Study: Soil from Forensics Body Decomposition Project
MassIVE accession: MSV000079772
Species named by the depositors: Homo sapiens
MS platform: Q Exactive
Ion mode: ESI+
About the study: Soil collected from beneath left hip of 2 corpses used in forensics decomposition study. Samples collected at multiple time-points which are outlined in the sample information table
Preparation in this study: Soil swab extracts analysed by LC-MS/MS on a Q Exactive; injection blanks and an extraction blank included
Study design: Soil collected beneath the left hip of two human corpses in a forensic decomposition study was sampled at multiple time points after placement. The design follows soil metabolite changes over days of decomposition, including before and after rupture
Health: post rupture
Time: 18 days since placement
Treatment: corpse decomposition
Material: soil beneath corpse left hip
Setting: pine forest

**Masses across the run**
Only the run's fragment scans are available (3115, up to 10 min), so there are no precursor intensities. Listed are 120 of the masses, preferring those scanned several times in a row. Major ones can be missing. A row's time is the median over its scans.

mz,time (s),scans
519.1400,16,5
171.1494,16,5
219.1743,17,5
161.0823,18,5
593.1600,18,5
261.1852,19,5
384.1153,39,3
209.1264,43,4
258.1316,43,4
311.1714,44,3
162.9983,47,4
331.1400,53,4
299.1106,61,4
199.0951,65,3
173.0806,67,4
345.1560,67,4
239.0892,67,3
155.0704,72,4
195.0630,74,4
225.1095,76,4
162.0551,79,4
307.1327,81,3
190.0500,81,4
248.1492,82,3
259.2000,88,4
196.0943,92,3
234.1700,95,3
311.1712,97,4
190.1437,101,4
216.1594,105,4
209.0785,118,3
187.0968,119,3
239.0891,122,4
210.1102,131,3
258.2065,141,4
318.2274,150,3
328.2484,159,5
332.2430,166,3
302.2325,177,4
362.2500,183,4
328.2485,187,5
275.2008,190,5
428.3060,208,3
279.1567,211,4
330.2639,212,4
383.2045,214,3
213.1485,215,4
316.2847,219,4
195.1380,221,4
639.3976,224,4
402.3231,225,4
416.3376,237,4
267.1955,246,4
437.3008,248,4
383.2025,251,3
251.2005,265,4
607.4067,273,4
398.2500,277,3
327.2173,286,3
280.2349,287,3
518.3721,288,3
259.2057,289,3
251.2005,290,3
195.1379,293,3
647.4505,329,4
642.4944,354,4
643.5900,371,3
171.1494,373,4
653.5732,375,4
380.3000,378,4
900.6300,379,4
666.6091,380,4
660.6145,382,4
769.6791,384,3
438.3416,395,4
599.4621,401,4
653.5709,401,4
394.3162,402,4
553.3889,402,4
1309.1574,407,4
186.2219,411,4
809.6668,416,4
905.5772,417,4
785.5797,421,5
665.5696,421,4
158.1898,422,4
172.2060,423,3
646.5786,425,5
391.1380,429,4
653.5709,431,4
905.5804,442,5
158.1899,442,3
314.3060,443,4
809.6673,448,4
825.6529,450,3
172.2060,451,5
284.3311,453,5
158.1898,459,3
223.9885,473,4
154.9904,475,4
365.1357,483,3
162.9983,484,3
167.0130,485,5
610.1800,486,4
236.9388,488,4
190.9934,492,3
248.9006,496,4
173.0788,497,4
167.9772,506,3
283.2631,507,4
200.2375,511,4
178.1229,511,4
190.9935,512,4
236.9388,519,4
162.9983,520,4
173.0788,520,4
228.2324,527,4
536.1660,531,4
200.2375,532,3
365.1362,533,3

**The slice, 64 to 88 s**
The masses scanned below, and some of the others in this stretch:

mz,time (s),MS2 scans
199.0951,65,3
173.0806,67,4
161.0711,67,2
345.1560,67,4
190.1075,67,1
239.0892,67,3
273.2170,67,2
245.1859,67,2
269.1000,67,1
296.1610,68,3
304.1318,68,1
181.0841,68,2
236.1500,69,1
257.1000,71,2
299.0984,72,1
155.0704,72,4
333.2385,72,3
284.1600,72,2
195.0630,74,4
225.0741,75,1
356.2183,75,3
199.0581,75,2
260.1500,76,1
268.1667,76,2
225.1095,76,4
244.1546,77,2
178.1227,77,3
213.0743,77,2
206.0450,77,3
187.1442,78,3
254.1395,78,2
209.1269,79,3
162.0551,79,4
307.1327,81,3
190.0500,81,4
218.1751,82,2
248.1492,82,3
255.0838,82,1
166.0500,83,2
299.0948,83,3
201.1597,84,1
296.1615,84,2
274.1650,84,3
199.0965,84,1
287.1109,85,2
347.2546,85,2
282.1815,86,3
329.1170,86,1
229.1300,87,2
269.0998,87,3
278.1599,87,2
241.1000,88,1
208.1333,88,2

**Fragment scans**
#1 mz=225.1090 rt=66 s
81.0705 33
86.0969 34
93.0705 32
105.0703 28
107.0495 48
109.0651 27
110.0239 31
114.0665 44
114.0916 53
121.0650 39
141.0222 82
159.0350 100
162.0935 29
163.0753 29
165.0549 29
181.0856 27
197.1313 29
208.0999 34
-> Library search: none. No confident formula. Low-mass fragments fit 114.0665 C4H8N3O+, 81.0705 C6H9+.

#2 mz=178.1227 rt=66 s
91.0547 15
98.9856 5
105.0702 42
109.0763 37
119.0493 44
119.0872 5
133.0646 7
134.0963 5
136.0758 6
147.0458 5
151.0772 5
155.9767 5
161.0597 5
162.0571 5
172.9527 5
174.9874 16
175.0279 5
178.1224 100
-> Likely formula C11H15NO ([M+H]+, ion C11H16NO+). (p = 0.79)

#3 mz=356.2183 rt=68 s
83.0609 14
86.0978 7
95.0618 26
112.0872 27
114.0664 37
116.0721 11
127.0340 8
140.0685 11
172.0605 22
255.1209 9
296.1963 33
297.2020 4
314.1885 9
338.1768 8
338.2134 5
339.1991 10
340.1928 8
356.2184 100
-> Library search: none. Candidate ion formulas, none certain: C17H30N3O5+, score 0.15. Low-mass fragments fit 114.0664 C4H8N3O+, 112.0872 C5H10N3+, 83.0609 C4H7N2+.

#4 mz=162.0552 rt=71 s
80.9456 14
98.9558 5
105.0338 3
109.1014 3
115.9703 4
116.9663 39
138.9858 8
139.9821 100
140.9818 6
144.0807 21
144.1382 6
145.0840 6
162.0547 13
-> Ion formula probably C9H8NO2+. The call may need more than this one scan. Much of the strong signal is not assigned to this ion.

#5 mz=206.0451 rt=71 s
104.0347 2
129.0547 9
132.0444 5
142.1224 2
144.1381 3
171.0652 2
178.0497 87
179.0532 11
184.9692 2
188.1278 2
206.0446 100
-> Likely formula C10H7NO4 ([M+H]+, ion C10H8NO4+). (p = 0.95).
Ranked candidates for C10H7NO4 [M+H]+: xanthurenic acid, O=C(O)c1cc(O)c2cccc(O)c2n1 (28%) | other (72%)

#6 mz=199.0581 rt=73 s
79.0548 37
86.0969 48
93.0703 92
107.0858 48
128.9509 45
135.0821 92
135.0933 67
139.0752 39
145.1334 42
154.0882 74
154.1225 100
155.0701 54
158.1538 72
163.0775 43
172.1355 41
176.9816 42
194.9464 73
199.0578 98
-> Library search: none. No confident formula.

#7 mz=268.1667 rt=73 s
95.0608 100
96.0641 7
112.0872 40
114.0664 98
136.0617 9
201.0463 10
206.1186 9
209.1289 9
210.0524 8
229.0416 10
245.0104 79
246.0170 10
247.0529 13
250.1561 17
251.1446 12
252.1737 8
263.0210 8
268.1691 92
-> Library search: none. No confident formula. Mass differences fit H2O to 250.1561. Low-mass fragments fit 114.0664 C4H8N3O+, 112.0872 C5H10N3+, 95.0608 C5H7N2+.

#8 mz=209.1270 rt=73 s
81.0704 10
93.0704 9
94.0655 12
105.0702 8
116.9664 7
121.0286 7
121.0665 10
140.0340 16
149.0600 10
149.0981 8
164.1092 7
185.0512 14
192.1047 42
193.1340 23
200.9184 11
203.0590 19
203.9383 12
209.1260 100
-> Ion formula probably C9H18N2NaO2+. This ion alone may not settle the call.

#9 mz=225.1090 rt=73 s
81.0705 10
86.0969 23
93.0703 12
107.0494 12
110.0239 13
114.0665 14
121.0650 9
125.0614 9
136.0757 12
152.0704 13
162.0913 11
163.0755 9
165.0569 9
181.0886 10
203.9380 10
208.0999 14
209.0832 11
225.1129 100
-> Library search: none. No confident formula. Low-mass fragments fit 114.0665 C4H8N3O+, 81.0705 C6H9+.

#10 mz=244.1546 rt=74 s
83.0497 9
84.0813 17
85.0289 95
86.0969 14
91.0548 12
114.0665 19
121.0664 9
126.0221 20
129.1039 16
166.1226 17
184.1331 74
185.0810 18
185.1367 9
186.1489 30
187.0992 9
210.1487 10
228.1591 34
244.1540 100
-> Level 3: CAR 5:1 | C12H21NO4 | [M+H]+.

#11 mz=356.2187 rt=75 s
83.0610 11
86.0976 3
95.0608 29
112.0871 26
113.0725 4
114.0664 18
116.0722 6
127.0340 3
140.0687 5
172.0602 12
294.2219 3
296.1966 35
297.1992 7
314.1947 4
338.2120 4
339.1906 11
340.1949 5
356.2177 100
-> Ion formula probably C17H30N3O5+. (p = 0.63)

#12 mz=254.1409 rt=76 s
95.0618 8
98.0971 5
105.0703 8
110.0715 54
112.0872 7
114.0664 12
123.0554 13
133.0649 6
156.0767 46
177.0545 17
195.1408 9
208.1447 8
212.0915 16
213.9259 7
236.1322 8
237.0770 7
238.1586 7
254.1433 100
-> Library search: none. No confident formula. Low-mass fragments fit 112.0872 C5H10N3+, 110.0715 C5H8N3+, 105.0703 C8H9+, 98.0971 C6H12N+.

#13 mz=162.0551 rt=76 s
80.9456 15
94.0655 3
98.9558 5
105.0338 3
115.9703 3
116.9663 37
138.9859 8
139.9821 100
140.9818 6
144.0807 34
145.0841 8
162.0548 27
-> Ion formula C9H8NO2+; adduct and structure open. May be an in-source fragment. Much of the strong signal is not assigned to this ion.

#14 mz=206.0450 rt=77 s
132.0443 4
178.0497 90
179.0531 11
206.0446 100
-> Tentatively xanthurenic acid, O=C(O)c1cc(O)c2cccc(O)c2n1 (C10H7NO4, [M+H]+). (p = 0.52). Likely class: Quinolines and derivatives.
Ranked candidates for C10H7NO4 [M+H]+: xanthurenic acid, O=C(O)c1cc(O)c2cccc(O)c2n1 (52%) | 6-hydroxykynurenic acid, O=C(O)c1cc(=O)c2cc(O)ccc2[nH]1 (4%) | other (44%)

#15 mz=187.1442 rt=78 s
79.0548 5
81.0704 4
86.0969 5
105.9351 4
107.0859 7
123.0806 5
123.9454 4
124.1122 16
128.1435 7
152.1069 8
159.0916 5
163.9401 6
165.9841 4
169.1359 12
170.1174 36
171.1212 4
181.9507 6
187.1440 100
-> Likely formula C9H18N2O2 ([M+H]+, ion C9H19N2O2+). (p = 0.76)

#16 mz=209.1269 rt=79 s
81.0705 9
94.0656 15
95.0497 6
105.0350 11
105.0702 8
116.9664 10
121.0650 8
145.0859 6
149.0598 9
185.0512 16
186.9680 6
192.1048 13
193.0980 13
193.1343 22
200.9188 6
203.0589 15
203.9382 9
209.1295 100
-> Comes out with scan 15, and the two masses fit one molecule, C9H18N2O2, as [M+H]+ there and [M+Na]+ here. Without that clue: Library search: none. No confident formula. Low-mass fragments fit 121.0650 C8H9O+, 105.0702 C8H9+, 81.0705 C6H9+.

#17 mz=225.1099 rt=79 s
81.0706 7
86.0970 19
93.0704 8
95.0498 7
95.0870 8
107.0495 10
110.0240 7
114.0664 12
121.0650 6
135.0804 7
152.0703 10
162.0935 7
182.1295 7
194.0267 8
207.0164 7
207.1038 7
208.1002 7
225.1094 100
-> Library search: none. No confident formula. Low-mass fragments fit 114.0664 C4H8N3O+, 86.0970 C5H12N+, 81.0706 C6H9+.

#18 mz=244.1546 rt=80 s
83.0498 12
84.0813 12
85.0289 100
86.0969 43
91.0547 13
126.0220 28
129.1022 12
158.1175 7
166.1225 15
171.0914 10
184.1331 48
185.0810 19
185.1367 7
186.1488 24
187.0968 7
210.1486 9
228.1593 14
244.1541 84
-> [M+H]+ of CAR 5:1, C12H21NO4 (rule-based lipid annotation).

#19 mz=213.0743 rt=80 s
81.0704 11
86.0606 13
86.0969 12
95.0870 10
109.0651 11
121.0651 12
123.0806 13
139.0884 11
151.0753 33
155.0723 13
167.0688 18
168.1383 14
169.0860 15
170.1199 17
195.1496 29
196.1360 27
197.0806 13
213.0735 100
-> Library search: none. No confident formula. Mass differences fit CO2 to 169.0860, CH2O2 to 167.0688. Low-mass fragments fit 123.0806 C8H11O+, 121.0651 C8H9O+, 109.0651 C7H9O+, 81.0704 C6H9+.

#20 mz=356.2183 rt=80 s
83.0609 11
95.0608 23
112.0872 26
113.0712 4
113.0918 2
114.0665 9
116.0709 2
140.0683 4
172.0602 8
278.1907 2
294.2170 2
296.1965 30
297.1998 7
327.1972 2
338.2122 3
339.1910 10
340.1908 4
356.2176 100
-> Fragment formulas: 296.1965 C15H26N3O3+, 112.0872 C5H10N3+, 95.0608 C5H7N2+. Ion formula probably C17H30N3O5+. (p = 0.63)

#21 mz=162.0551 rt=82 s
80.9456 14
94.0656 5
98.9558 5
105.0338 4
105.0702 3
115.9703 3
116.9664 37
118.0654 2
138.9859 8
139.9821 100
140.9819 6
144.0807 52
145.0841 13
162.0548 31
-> Ion formula C9H8NO2+; adduct and structure open. May be an in-source fragment. Much of the strong signal is not assigned to this ion.

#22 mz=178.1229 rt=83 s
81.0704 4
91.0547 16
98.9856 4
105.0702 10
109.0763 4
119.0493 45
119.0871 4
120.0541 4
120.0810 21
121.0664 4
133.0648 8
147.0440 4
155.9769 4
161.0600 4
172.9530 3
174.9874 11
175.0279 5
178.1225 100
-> Assigned product ions: 133.0648 C9H9O+, 120.0810 C8H10N+, 119.0493 C8H7O+, 105.0702 C8H9+, 91.0547 C7H7+, 81.0704 C6H9+. Likely formula C11H15NO ([M+H]+, ion C11H16NO+). (p = 0.84)

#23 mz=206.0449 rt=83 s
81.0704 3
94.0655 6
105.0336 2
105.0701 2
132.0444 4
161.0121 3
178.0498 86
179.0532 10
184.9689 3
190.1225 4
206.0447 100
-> Fragment formulas: 178.0498 C9H8NO3+, 132.0444 C8H6NO+. Likely formula C10H7NO4 ([M+H]+, ion C10H8NO4+). (p = 0.94).
Ranked candidates for C10H7NO4 [M+H]+: xanthurenic acid, O=C(O)c1cc(O)c2cccc(O)c2n1 (28%) | other (72%)

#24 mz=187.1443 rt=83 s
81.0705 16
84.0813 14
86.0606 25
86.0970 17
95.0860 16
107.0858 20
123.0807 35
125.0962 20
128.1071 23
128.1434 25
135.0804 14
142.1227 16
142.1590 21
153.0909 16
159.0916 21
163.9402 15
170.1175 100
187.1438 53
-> Ion formula C9H19N2O2+; adduct and structure open. (p = 0.98)

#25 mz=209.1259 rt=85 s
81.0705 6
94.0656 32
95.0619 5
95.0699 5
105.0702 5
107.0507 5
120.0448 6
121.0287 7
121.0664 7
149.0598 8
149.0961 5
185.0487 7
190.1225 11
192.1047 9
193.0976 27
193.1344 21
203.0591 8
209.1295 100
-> Elutes with scan 15, and together they fit one molecule, C9H18N2O2, as [M+H]+ there and [M+Na]+ here. Going by this scan only: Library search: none. No confident formula. Low-mass fragments fit 81.0705 C6H9+.

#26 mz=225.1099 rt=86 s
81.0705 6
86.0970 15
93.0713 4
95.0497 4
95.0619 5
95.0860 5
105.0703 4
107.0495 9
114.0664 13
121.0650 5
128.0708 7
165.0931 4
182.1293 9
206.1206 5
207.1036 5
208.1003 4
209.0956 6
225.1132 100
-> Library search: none. No confident formula. Low-mass fragments fit 114.0664 C4H8N3O+, 95.0860 C7H11+, 86.0970 C5H12N+, 81.0705 C6H9+.

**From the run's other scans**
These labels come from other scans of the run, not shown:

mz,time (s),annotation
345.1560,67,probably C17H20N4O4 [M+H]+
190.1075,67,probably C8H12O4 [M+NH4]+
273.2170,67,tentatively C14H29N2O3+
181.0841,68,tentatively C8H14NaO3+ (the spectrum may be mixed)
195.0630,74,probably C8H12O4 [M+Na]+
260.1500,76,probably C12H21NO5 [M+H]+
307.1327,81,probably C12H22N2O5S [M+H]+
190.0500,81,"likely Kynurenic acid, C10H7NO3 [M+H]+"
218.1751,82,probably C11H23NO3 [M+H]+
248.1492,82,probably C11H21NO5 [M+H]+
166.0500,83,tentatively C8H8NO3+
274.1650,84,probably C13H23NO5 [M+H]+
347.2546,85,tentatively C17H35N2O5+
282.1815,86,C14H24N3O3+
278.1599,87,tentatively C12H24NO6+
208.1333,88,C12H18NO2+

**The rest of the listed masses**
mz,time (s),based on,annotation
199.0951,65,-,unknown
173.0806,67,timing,probably [M+H]+ of the molecule that gives 190.1075 (C8H12O4)
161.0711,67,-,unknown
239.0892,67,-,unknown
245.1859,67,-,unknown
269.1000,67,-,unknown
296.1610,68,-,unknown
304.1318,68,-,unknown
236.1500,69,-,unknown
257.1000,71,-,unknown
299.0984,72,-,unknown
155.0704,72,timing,probably [M+H-H2O]+ of the molecule that gives 190.1075 (C8H12O4)
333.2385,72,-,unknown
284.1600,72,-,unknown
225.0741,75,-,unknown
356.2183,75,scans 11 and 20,tentatively C17H30N3O5+
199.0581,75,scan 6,unknown
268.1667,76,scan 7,unknown
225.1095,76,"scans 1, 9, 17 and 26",unknown
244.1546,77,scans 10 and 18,"CAR 5:1, C12H21NO4 [M+H]+"
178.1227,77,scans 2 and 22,probably C11H15NO [M+H]+
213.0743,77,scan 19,unknown
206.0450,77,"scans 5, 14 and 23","tentatively xanthurenic acid, C10H7NO4 [M+H]+"
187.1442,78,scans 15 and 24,probably C9H18N2O2 [M+H]+
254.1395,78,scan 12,unknown
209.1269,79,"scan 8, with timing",probably [M+Na]+ of the molecule that gives 187.1442 (C9H18N2O2)
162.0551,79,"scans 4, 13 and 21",tentatively C9H8NO2+ (the spectrum may be mixed)
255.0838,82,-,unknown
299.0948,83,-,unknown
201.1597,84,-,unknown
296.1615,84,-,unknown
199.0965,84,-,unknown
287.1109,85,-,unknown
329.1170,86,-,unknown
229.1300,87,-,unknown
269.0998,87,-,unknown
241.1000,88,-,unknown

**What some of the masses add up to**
- At 67 s, 3 masses probably come from one molecule, C8H12O4: 190.1075 [M+NH4]+, 173.0806 [M+H]+ and 155.0704 [M+H-H2O]+.
- At 78 s, 2 masses probably come from one molecule, C9H18N2O2: 187.1442 [M+H]+ and 209.1269 [M+Na]+.